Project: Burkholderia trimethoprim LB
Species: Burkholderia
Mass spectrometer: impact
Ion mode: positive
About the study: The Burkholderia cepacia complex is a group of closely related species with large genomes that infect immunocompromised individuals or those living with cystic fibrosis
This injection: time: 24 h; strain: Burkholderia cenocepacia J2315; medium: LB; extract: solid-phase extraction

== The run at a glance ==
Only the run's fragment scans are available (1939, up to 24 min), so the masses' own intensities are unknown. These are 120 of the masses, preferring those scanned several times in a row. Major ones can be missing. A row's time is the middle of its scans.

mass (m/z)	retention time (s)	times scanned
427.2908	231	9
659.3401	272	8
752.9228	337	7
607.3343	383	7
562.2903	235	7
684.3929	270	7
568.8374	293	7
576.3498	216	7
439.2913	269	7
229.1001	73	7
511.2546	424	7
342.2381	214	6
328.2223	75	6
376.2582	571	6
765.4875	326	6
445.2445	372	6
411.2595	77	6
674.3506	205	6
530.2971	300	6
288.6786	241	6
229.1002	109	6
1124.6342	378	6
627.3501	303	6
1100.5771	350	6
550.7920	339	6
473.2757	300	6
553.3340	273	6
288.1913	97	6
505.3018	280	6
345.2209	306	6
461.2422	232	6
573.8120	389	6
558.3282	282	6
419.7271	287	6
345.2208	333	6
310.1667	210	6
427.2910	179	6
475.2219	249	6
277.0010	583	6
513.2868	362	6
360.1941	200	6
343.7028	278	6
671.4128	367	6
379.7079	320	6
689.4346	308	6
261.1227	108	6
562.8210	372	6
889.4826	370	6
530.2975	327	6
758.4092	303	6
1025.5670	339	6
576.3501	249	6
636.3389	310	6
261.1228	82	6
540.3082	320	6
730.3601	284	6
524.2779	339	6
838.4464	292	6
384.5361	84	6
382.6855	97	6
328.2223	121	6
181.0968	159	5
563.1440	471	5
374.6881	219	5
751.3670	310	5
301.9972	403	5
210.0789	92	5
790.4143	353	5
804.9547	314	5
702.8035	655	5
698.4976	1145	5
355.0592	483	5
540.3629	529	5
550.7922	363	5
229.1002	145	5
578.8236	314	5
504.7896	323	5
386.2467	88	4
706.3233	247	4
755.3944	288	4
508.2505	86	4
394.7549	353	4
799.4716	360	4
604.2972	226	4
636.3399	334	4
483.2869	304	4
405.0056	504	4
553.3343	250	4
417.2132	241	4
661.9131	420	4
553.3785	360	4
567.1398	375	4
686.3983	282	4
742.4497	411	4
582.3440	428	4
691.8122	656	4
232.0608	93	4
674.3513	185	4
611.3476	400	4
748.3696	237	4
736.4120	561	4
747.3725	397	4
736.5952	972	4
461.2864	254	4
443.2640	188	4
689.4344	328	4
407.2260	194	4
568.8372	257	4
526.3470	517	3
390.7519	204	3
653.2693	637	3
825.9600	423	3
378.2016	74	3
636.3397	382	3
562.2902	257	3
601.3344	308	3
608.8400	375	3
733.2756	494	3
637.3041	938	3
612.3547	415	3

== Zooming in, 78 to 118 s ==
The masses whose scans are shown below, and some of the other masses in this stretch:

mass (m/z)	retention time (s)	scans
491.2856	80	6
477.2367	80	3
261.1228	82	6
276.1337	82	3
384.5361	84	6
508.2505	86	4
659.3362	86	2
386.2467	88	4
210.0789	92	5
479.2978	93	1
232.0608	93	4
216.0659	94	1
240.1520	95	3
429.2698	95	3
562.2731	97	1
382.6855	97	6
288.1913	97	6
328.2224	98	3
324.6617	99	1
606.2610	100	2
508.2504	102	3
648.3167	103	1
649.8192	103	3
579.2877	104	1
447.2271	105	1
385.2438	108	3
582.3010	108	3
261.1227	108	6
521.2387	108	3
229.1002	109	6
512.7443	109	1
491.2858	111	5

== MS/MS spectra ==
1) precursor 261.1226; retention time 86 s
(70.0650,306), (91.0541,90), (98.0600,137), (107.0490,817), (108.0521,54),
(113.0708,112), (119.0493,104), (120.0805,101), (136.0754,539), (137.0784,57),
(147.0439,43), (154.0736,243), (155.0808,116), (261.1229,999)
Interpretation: C14H16N2O3, seen as [M+H]+. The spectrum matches cyclo(tyrosyl-prolyl), C12CCCN1C(=O)C(Cc1ccc(O)cc1)N=C2O (MSI level 2).
Peaks: 261.1229: C14H17N2O3+ (precursor); 155.0808: C7H11N2O2+ (*C1N=C(O)C2CCCN2C1=O); 154.0736: C7H10N2O2+•; 147.0439: C9H7O2+; 136.0754: C8H10NO+ tyrosine immonium; 119.0493: C8H7O+; 113.0708: C5H9N2O+; 107.0490: C7H7O+ hydroxybenzyl; 98.0600: C5H8NO+; 91.0541: C7H7+ benzyl/tropylium; 70.0650: C4H8N+ pyrrolinium (proline/pyrrolidine immonium)

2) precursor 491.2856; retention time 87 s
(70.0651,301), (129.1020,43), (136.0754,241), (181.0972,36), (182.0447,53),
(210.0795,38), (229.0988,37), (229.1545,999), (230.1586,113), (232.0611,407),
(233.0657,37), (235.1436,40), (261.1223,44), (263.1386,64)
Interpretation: Composition C25H39N4O6+; not identified further. Confidence 0.99.
Peaks: 263.1386: C14H19N2O3+; 261.1223: C14H17N2O3+; 235.1436: C13H19N2O2+; 232.0611: C12H10NO4+; 182.0447: C8H8NO4+; 136.0754: C8H10NO+; 129.1020: C6H13N2O+; 70.0651: C4H8N+

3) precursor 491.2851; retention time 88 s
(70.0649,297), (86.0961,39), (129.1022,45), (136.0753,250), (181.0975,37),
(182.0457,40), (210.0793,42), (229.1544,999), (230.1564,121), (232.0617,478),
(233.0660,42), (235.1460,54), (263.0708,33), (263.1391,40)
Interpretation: Likely formula C25H38N4O6 ([M+H]+, ion C25H39N4O6+). Confidence 0.98.
Chance of each structure for C25H38N4O6 [M+H]+: tyrosyl-l-valyl-l-prolyl-l-leucine, CC(C)CC(NC(=O)C1CCCN1C(=O)C(NC(=O)C(N)Cc1ccc(O)cc1)C(C)C)C(=O)O 14%; CCC(C)C(NC(=O)C1CCCN1C(=O)C(NC(=O)C(N)Cc1ccc(O)cc1)C(C)C)C(=O)O (in silico) 4%; none of these 82%
Peaks: 232.0617: C15H8N2O+•; 136.0753: C8H10NO+; 129.1022: C6H13N2O+; 70.0649: C4H8N+

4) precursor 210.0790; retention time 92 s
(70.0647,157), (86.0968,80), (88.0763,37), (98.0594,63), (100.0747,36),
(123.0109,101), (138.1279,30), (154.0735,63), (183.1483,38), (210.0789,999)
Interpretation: Best structure, with high confidence: 3[N-Morpholino]propane sulfonic acid, O=S(=O)(O)CCCN1CCOCC1 (C7H15NO4S, [M+H]+). Confidence 0.93. Class: Oxazinanes.
Chance of each structure for C7H15NO4S [M+H]+: 3[N-Morpholino]propane sulfonic acid, O=S(=O)(O)CCCN1CCOCC1 93%; none of these 7%
Peaks: 210.0789: C7H16NO4S+ (precursor); 123.0109: C3H7O3S+ (loss of C4H9NO); 100.0747: C5H10NO+ methylene-morpholinium; 98.0594: C5H8NO+; 88.0763: C4H10NO+ (*N1CCOCC1); 86.0968: C5H12N+; 70.0647: C4H8N+

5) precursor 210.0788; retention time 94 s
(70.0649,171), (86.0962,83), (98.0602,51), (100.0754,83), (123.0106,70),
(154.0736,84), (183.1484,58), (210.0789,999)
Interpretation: Best structure, with high confidence: 3[N-Morpholino]propane sulfonic acid, O=S(=O)(O)CCCN1CCOCC1 (C7H15NO4S, [M+H]+). Confidence 0.92.
Chance of each structure for C7H15NO4S [M+H]+: 3[N-Morpholino]propane sulfonic acid, O=S(=O)(O)CCCN1CCOCC1 92%; none of these 8%
Peaks: 210.0789: C7H16NO4S+ (precursor); 123.0106: C3H7O3S+ (loss of C4H9NO); 100.0754: C5H10NO+ methylene-morpholinium; 98.0602: C5H8NO+; 86.0962: C5H12N+; 70.0649: C4H8N+

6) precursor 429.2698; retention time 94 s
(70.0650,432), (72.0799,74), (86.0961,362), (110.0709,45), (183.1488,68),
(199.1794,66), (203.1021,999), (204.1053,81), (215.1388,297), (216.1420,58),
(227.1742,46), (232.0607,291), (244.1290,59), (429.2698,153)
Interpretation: Likely formula C20H36N4O6 ([M+H]+, ion C20H37N4O6+). Confidence 0.99.
Chance of each structure for C20H36N4O6 [M+H]+: CC(C)CC(N)C(=O)NC(CC(C)C)C(=O)N1CCCC1C(=O)NC(CO)C(=O)O (in silico) 5%; CCC(C)C(NC(=O)C(N)CC(C)C)C(=O)N1CCCC1C(=O)NC(CO)C(=O)O (in silico) 5%; CCC(C)C(N)C(=O)NC(C(=O)N1CCCC1C(=O)NC(CO)C(=O)O)C(C)CC (in silico) 3%; none of these 87%
Peaks: 429.2698: C20H37N4O6+ (precursor); 244.1290: C10H18N3O4+; 232.0607: C12H10NO4+; 227.1742: C12H23N2O2+; 215.1388: C10H19N2O3+; 203.1021: C8H15N2O4+; 199.1794: C11H23N2O+; 110.0709: C5H8N3+; 86.0961: C5H12N+; 72.0799: C4H10N+; 70.0650: C4H8N+

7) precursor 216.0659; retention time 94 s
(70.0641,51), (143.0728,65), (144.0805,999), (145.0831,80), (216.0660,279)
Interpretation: Best ion formula, uncertain: C12H10NO3+. Confidence 0.52.
Peaks: 216.0660: C12H10NO3+ (precursor); 144.0805: C10H10N+ (loss of C2O3)

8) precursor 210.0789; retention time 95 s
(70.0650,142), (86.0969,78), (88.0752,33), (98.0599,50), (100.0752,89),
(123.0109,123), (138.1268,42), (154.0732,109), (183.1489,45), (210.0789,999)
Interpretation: Best structure, with high confidence: 3[N-Morpholino]propane sulfonic acid, O=S(=O)(O)CCCN1CCOCC1 (C7H15NO4S, [M+H]+). Confidence 0.93.
Chance of each structure for C7H15NO4S [M+H]+: 3[N-Morpholino]propane sulfonic acid, O=S(=O)(O)CCCN1CCOCC1 93%; none of these 7%
Peaks: 210.0789: C7H16NO4S+ (precursor); 123.0109: C3H7O3S+ (loss of C4H9NO); 100.0752: C5H10NO+ methylene-morpholinium; 98.0599: C5H8NO+; 88.0752: C4H10NO+ (*N1CCOCC1); 86.0969: C5H12N+; 70.0650: C4H8N+

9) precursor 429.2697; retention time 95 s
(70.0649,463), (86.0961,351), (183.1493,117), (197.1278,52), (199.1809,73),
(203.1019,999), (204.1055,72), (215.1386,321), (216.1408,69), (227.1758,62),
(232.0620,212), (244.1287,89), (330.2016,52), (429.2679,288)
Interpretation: Likely formula C20H36N4O6 ([M+H]+, ion C20H37N4O6+). Confidence 0.99. Class: Polypeptides.
Chance of each structure for C20H36N4O6 [M+H]+: CC(C)CC(N)C(=O)NC(CC(C)C)C(=O)N1CCCC1C(=O)NC(CO)C(=O)O (in silico) 5%; CCC(C)C(NC(=O)C(N)CC(C)C)C(=O)N1CCCC1C(=O)NC(CO)C(=O)O (in silico) 5%; CCC(C)C(N)C(=O)NC(C(=O)N1CCCC1C(=O)NC(CO)C(=O)O)C(C)CC (in silico) 3%; none of these 87%
Peaks: 429.2679: C20H37N4O6+ (precursor); 330.2016: C15H28N3O5+ (loss of C5H9NO); 244.1287: C10H18N3O4+; 227.1758: C12H23N2O2+; 215.1386: C10H19N2O3+; 203.1019: C8H15N2O4+; 199.1809: C11H23N2O+; 197.1278: C10H17N2O2+; 86.0961: C5H12N+; 70.0649: C4H8N+

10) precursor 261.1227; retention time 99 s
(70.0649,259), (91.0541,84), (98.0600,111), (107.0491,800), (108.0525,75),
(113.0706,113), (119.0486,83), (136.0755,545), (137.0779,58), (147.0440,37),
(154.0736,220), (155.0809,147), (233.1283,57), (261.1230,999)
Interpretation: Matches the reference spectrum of cyclo(tyrosyl-prolyl). Formula C14H16N2O3, ion [M+H]+, structure O=C1C(Cc2ccc(O)cc2)N=C(O)C2CCCN12.
Peaks: 261.1230: C14H17N2O3+ (precursor); 233.1283: C13H17N2O2+ (loss of CO); 155.0809: C7H11N2O2+ (*C1N=C(O)C2CCCN2C1=O); 154.0736: C7H10N2O2+•; 147.0440: C9H7O2+; 136.0755: C8H10NO+ tyrosine immonium; 119.0486: C8H7O+; 113.0706: C5H9N2O+; 107.0491: C7H7O+ hydroxybenzyl; 98.0600: C5H8NO+; 91.0541: C7H7+ benzyl/tropylium; 70.0649: C4H8N+ pyrrolinium (proline/pyrrolidine immonium)

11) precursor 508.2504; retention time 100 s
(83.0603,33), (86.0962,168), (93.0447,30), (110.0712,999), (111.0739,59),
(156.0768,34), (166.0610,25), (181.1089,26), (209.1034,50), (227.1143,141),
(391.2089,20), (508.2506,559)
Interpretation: Composition C22H34N7O7+; not identified further. Confidence 0.96.
Peaks: 508.2506: C22H34N7O7+ (precursor); 227.1143: C9H15N4O3+; 209.1034: C9H13N4O2+; 110.0712: C5H8N3+; 86.0962: C5H12N+

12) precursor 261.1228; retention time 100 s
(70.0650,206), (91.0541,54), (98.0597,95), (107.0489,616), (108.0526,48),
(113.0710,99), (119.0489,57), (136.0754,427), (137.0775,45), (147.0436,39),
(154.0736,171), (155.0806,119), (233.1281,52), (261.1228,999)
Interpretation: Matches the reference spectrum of cyclo(tyrosyl-prolyl). Formula C14H16N2O3, ion [M+H]+, structure O=C1C(Cc2ccc(O)cc2)N=C(O)C2CCCN12.
Peaks: 261.1228: C14H17N2O3+ (precursor); 233.1281: C13H17N2O2+ (loss of CO); 155.0806: C7H11N2O2+ (*C1N=C(O)C2CCCN2C1=O); 154.0736: C7H10N2O2+•; 147.0436: C9H7O2+; 136.0754: C8H10NO+ tyrosine immonium; 119.0489: C8H7O+; 113.0710: C5H9N2O+; 107.0489: C7H7O+ hydroxybenzyl; 98.0597: C5H8NO+; 91.0541: C7H7+ benzyl/tropylium; 70.0650: C4H8N+ pyrrolinium (proline/pyrrolidine immonium)

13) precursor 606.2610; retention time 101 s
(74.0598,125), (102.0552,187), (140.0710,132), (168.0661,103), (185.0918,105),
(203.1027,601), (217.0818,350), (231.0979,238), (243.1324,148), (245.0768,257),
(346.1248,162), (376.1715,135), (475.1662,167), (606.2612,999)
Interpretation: Likely formula C24H39N5O13 ([M+H]+, ion C24H40N5O13+). Confidence 0.96.
Peaks: 606.2612: C24H40N5O13+ (precursor); 475.1662: C18H27N4O11+; 376.1715: C15H26N3O8+; 346.1248: C13H20N3O8+; 245.0768: C9H13N2O6+; 231.0979: C9H15N2O5+; 217.0818: C8H13N2O5+; 203.1027: C8H15N2O4+; 185.0918: C8H13N2O3+; 168.0661: C8H10NO3+; 140.0710: C7H10NO2+; 102.0552: C4H8NO2+; 74.0598: C3H8NO+

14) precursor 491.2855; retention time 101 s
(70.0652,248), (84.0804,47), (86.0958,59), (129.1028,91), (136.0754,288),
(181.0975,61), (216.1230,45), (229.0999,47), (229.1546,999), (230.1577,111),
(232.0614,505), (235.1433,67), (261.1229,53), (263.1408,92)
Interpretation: Composition C25H39N4O6+; not identified further. Confidence 0.99.
Peaks: 261.1229: C14H17N2O3+; 235.1433: C13H19N2O2+; 232.0614: C12H10NO4+; 229.0999: C18H13+; 216.1230: C10H18NO4+; 181.0975: C9H13N2O2+; 136.0754: C8H10NO+; 129.1028: C6H13N2O+; 86.0958: C5H12N+; 84.0804: C5H10N+; 70.0652: C4H8N+

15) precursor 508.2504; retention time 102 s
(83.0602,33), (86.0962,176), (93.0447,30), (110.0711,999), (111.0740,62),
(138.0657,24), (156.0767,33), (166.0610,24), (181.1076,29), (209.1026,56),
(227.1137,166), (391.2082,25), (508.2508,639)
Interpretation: Composition C22H34N7O7+; not identified further. Confidence 0.96.
Peaks: 508.2508: C22H34N7O7+ (precursor); 227.1137: C9H15N4O3+; 110.0711: C5H8N3+; 86.0962: C5H12N+

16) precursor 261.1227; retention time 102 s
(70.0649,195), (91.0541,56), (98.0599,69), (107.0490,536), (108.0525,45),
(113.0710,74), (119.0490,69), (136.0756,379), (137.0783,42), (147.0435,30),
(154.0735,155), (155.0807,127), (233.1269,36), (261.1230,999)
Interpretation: Neutral formula C14H16N2O3 ([M+H]+); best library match cyclo(tyrosyl-prolyl), SMILES C1CCN2C(=O)C(Cc3ccc(O)cc3)N=C(O)C12.
Peaks: 261.1230: C14H17N2O3+ (precursor); 233.1269: C13H17N2O2+ (loss of CO); 155.0807: C7H11N2O2+ (*C1N=C(O)C2CCCN2C1=O); 154.0735: C7H10N2O2+•; 147.0435: C9H7O2+; 136.0756: C8H10NO+ tyrosine immonium; 119.0490: C8H7O+; 113.0710: C5H9N2O+; 107.0490: C7H7O+ hydroxybenzyl; 98.0599: C5H8NO+; 91.0541: C7H7+ benzyl/tropylium; 70.0649: C4H8N+ pyrrolinium (proline/pyrrolidine immonium)

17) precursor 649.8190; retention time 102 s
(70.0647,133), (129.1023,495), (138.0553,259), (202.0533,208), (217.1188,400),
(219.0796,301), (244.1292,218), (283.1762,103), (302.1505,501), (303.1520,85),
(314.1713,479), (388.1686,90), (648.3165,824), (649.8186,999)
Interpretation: Small ions: 138.0553 C7H8NO2+, 129.1023 C6H13N2O+, 70.0647 C4H8N+.

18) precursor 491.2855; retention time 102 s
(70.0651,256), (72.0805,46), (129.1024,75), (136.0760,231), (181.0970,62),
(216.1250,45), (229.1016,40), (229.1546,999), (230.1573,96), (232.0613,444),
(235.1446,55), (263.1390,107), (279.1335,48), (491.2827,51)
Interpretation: Likely formula C25H38N4O6 ([M+H]+, ion C25H39N4O6+). Confidence 0.99.
Chance of each structure for C25H38N4O6 [M+H]+: tyrosyl-l-valyl-l-prolyl-l-leucine, CC(C)CC(NC(=O)C1CCCN1C(=O)C(NC(=O)C(N)Cc1ccc(O)cc1)C(C)C)C(=O)O 14%; CCC(C)C(NC(=O)C1CCCN1C(=O)C(NC(=O)C(N)Cc1ccc(O)cc1)C(C)C)C(=O)O (in silico) 4%; none of these 82%
Peaks: 491.2827: C25H39N4O6+ (precursor); 279.1335: C14H19N2O4+; 263.1390: C14H19N2O3+; 235.1446: C13H19N2O2+; 232.0613: C12H10NO4+; 181.0970: C9H13N2O2+; 136.0760: C8H10NO+; 129.1024: C6H13N2O+; 72.0805: C4H10N+; 70.0651: C4H8N+

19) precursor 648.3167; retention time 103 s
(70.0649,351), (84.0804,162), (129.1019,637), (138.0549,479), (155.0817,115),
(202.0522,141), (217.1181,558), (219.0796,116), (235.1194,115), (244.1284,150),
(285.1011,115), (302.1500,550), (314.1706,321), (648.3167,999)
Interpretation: Likely formula C30H45N7O7S ([M+H]+, ion C30H46N7O7S+). Confidence 0.78.
Peaks: 648.3167: C30H46N7O7S+ (precursor); 244.1284: C10H18N3O4+; 235.1194: C11H15N4O2+; 202.0522: C8H12NO3S+; 155.0817: C7H11N2O2+; 138.0549: C7H8NO2+; 129.1019: C6H13N2O+; 84.0804: C5H10N+; 70.0649: C4H8N+

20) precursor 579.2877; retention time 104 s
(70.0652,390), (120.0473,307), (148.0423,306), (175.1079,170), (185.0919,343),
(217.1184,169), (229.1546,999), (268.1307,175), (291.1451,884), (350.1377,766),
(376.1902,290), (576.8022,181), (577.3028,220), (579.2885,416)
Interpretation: Small ions: 70.0652 C4H8N+.

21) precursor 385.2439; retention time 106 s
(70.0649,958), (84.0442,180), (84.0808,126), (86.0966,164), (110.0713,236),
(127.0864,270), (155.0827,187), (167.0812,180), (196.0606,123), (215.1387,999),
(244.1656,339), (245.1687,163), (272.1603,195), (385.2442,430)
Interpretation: Likely formula C18H32N4O5 ([M+H]+, ion C18H33N4O5+). Confidence 0.98. Class: Polypeptides.
Chance of each structure for C18H32N4O5 [M+H]+: CC(C)CC(N)C(=O)NCC(=O)N1CCCC1C(=O)NC(C(=O)O)C(C)C (in silico) 8%; CCC(C)C(N)C(=O)NCC(=O)N1CCCC1C(=O)NC(C(=O)O)C(C)C (in silico) 4%; none of these 88%
Peaks: 385.2442: C18H33N4O5+ (precursor); 272.1603: C12H22N3O4+; 244.1656: C11H22N3O3+; 215.1387: C10H19N2O3+; 196.0606: C9H10NO4+; 167.0812: C8H11N2O2+; 127.0864: C6H11N2O+; 110.0713: C5H8N3+; 86.0966: C5H12N+; 84.0808: C5H10N+; 84.0442: C4H6NO+; 70.0649: C4H8N+

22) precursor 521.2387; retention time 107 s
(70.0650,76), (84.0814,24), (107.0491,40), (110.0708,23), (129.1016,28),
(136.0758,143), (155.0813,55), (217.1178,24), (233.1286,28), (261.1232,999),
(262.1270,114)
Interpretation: Elutes with scan 10, and together they fit one molecule, C14H16N2O3, as [M+H]+ there and [2M+H]+ here. That would make the ion C28H33N4O6+.
Peaks: 261.1232: C14H17N2O3+; 155.0813: C7H11N2O2+; 136.0758: C8H10NO+; 107.0491: C7H7O+; 70.0650: C4H8N+

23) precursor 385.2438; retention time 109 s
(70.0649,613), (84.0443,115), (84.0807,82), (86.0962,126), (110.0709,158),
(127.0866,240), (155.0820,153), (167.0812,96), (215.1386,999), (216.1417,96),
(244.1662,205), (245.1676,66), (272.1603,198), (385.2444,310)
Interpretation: Likely formula C18H32N4O5 ([M+H]+, ion C18H33N4O5+). Confidence 0.99.
Chance of each structure for C18H32N4O5 [M+H]+: CC(C)CC(N)C(=O)NCC(=O)N1CCCC1C(=O)NC(C(=O)O)C(C)C (in silico) 8%; CCC(C)C(N)C(=O)NCC(=O)N1CCCC1C(=O)NC(C(=O)O)C(C)C (in silico) 4%; none of these 88%
Peaks: 385.2444: C18H33N4O5+ (precursor); 272.1603: C12H22N3O4+; 244.1662: C11H22N3O3+; 215.1386: C10H19N2O3+; 167.0812: C8H11N2O2+; 155.0820: C7H11N2O2+; 127.0866: C6H11N2O+; 110.0709: C5H8N3+; 86.0962: C5H12N+; 84.0807: C5H10N+; 84.0443: C4H6NO+; 70.0649: C4H8N+

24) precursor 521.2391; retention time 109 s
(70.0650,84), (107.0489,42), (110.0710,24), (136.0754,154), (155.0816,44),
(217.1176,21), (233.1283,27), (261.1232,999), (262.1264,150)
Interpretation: Appears at about the same time as scan 10, and the two masses fit one molecule, C14H16N2O3, as [M+H]+ there and [2M+H]+ here. That would make the ion C28H33N4O6+.
Peaks: 261.1232: C14H17N2O3+; 155.0816: C7H11N2O2+; 136.0754: C8H10NO+; 107.0489: C7H7O+; 70.0650: C4H8N+

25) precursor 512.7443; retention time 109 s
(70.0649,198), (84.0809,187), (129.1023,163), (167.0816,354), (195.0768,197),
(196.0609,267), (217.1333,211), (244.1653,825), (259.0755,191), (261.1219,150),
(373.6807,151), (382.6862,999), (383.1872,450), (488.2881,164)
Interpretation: Small ions: 129.1023 C6H13N2O+, 84.0809 C5H10N+, 70.0649 C4H8N+.

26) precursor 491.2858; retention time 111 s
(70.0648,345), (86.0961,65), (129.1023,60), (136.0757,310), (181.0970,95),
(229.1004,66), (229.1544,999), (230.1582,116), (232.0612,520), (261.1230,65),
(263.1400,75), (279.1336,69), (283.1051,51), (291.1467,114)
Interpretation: Likely formula C25H38N4O6 ([M+H]+, ion C25H39N4O6+). Confidence 0.98.
Chance of each structure for C25H38N4O6 [M+H]+: tyrosyl-l-valyl-l-prolyl-l-leucine, CC(C)CC(NC(=O)C1CCCN1C(=O)C(NC(=O)C(N)Cc1ccc(O)cc1)C(C)C)C(=O)O 14%; CCC(C)C(NC(=O)C1CCCN1C(=O)C(NC(=O)C(N)Cc1ccc(O)cc1)C(C)C)C(=O)O (in silico) 4%; none of these 82%
Peaks: 291.1467: C16H21NO4+•; 279.1336: C14H19N2O4+; 263.1400: C14H19N2O3+; 261.1230: C14H17N2O3+; 232.0612: C12H10NO4+; 229.1004: C18H13+; 181.0970: C9H13N2O2+; 136.0757: C8H10NO+; 129.1023: C6H13N2O+; 86.0961: C5H12N+; 70.0648: C4H8N+

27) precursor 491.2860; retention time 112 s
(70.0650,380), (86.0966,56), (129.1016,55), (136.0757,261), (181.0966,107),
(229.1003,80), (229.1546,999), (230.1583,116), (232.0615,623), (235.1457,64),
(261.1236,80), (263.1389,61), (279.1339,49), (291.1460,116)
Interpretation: Likely formula C25H38N4O6 ([M+H]+, ion C25H39N4O6+). Confidence 0.98.
Chance of each structure for C25H38N4O6 [M+H]+: tyrosyl-l-valyl-l-prolyl-l-leucine, CC(C)CC(NC(=O)C1CCCN1C(=O)C(NC(=O)C(N)Cc1ccc(O)cc1)C(C)C)C(=O)O 14%; CCC(C)C(NC(=O)C1CCCN1C(=O)C(NC(=O)C(N)Cc1ccc(O)cc1)C(C)C)C(=O)O (in silico) 4%; none of these 82%
Peaks: 279.1339: C14H19N2O4+; 263.1389: C14H19N2O3+; 261.1236: C14H17N2O3+; 232.0615: C12H10NO4+; 229.1003: C18H13+; 181.0966: C9H13N2O2+; 136.0757: C8H10NO+; 129.1016: C6H13N2O+; 86.0966: C5H12N+; 70.0650: C4H8N+

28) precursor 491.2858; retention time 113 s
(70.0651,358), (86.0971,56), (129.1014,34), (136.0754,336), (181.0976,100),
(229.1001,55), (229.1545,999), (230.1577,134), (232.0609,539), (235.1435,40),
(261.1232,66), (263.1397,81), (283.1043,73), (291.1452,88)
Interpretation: Likely formula C25H38N4O6 ([M+H]+, ion C25H39N4O6+). Confidence 0.98.
Chance of each structure for C25H38N4O6 [M+H]+: tyrosyl-l-valyl-l-prolyl-l-leucine, CC(C)CC(NC(=O)C1CCCN1C(=O)C(NC(=O)C(N)Cc1ccc(O)cc1)C(C)C)C(=O)O 14%; CCC(C)C(NC(=O)C1CCCN1C(=O)C(NC(=O)C(N)Cc1ccc(O)cc1)C(C)C)C(=O)O (in silico) 4%; none of these 82%
Peaks: 291.1452: C14H19N4O3+; 283.1043: C11H15N4O5+; 263.1397: C14H19N2O3+; 261.1232: C14H17N2O3+; 235.1435: C13H19N2O2+; 232.0609: C12H10NO4+; 229.1001: C18H13+; 181.0976: C9H13N2O2+; 136.0754: C8H10NO+; 86.0971: C5H12N+; 70.0651: C4H8N+

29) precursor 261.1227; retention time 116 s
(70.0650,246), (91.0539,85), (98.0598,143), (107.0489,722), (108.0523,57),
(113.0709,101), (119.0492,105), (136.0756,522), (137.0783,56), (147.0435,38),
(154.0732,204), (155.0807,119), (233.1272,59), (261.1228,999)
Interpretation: cyclo(tyrosyl-prolyl), C14H16N2O3, [M+H]+, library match (level 2). SMILES O=C1C(Cc2ccc(O)cc2)N=C(O)C2CCCN12.
Peaks: 261.1228: C14H17N2O3+ (precursor); 233.1272: C13H17N2O2+ (loss of CO); 155.0807: C7H11N2O2+ (*C1N=C(O)C2CCCN2C1=O); 154.0732: C7H10N2O2+•; 147.0435: C9H7O2+; 136.0756: C8H10NO+ tyrosine immonium; 119.0492: C8H7O+; 113.0709: C5H9N2O+; 107.0489: C7H7O+ hydroxybenzyl; 98.0598: C5H8NO+; 91.0539: C7H7+ benzyl/tropylium; 70.0650: C4H8N+ pyrrolinium (proline/pyrrolidine immonium)

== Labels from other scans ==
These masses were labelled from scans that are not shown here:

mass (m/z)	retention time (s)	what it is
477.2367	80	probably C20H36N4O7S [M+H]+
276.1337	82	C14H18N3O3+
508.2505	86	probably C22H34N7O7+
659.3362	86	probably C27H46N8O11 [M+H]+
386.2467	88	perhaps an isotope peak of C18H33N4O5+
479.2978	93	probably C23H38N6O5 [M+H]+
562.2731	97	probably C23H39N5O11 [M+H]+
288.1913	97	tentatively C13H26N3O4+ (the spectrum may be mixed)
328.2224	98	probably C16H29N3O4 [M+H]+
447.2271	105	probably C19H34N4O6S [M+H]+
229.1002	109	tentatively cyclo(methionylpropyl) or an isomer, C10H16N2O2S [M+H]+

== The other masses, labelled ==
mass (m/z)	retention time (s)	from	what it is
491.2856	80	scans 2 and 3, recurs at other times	probably C25H38N4O6 [M+H]+ (perhaps background, or a peak's tail)
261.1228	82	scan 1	putatively cyclo(tyrosyl-prolyl), C14H16N2O3 [M+H]+
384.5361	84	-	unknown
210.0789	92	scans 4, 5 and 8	3[N-Morpholino]propane sulfonic acid, C7H15NO4S [M+H]+, usually a lab contaminant
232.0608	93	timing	probably [M+Na]+ of the molecule that gives 210.0789 (3[N-Morpholino]propane sulfonic acid), usually a lab contaminant
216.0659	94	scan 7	tentatively C12H10NO3+
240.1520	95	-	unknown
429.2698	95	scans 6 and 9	probably C20H36N4O6 [M+H]+
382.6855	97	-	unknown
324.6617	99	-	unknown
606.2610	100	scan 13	probably C24H39N5O13 [M+H]+
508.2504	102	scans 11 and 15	C22H34N7O7+
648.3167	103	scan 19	probably C30H45N7O7S [M+H]+
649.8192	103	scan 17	unknown
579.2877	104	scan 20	unknown
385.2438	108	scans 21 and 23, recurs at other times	probably C18H32N4O5 [M+H]+ (perhaps background, or a peak's tail)
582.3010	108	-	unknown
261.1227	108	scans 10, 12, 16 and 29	putatively cyclo(tyrosyl-prolyl), C14H16N2O3 [M+H]+
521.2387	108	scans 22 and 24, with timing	probably [2M+H]+ of the molecule that gives 261.1227 (putatively cyclo(tyrosyl-prolyl))
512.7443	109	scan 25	unknown
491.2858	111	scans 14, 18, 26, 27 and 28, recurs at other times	probably C25H38N4O6 [M+H]+ (perhaps background, or a peak's tail)

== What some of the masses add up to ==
- At 92 s, 2 masses probably come from one molecule, 3[N-Morpholino]propane sulfonic acid (C7H15NO4S), usually a lab contaminant: 210.0789 [M+H]+ and 232.0608 [M+Na]+.
- At 108 s, 2 masses probably come from one molecule, putatively cyclo(tyrosyl-prolyl) (C14H16N2O3): 261.1227 [M+H]+ and 521.2387 [2M+H]+.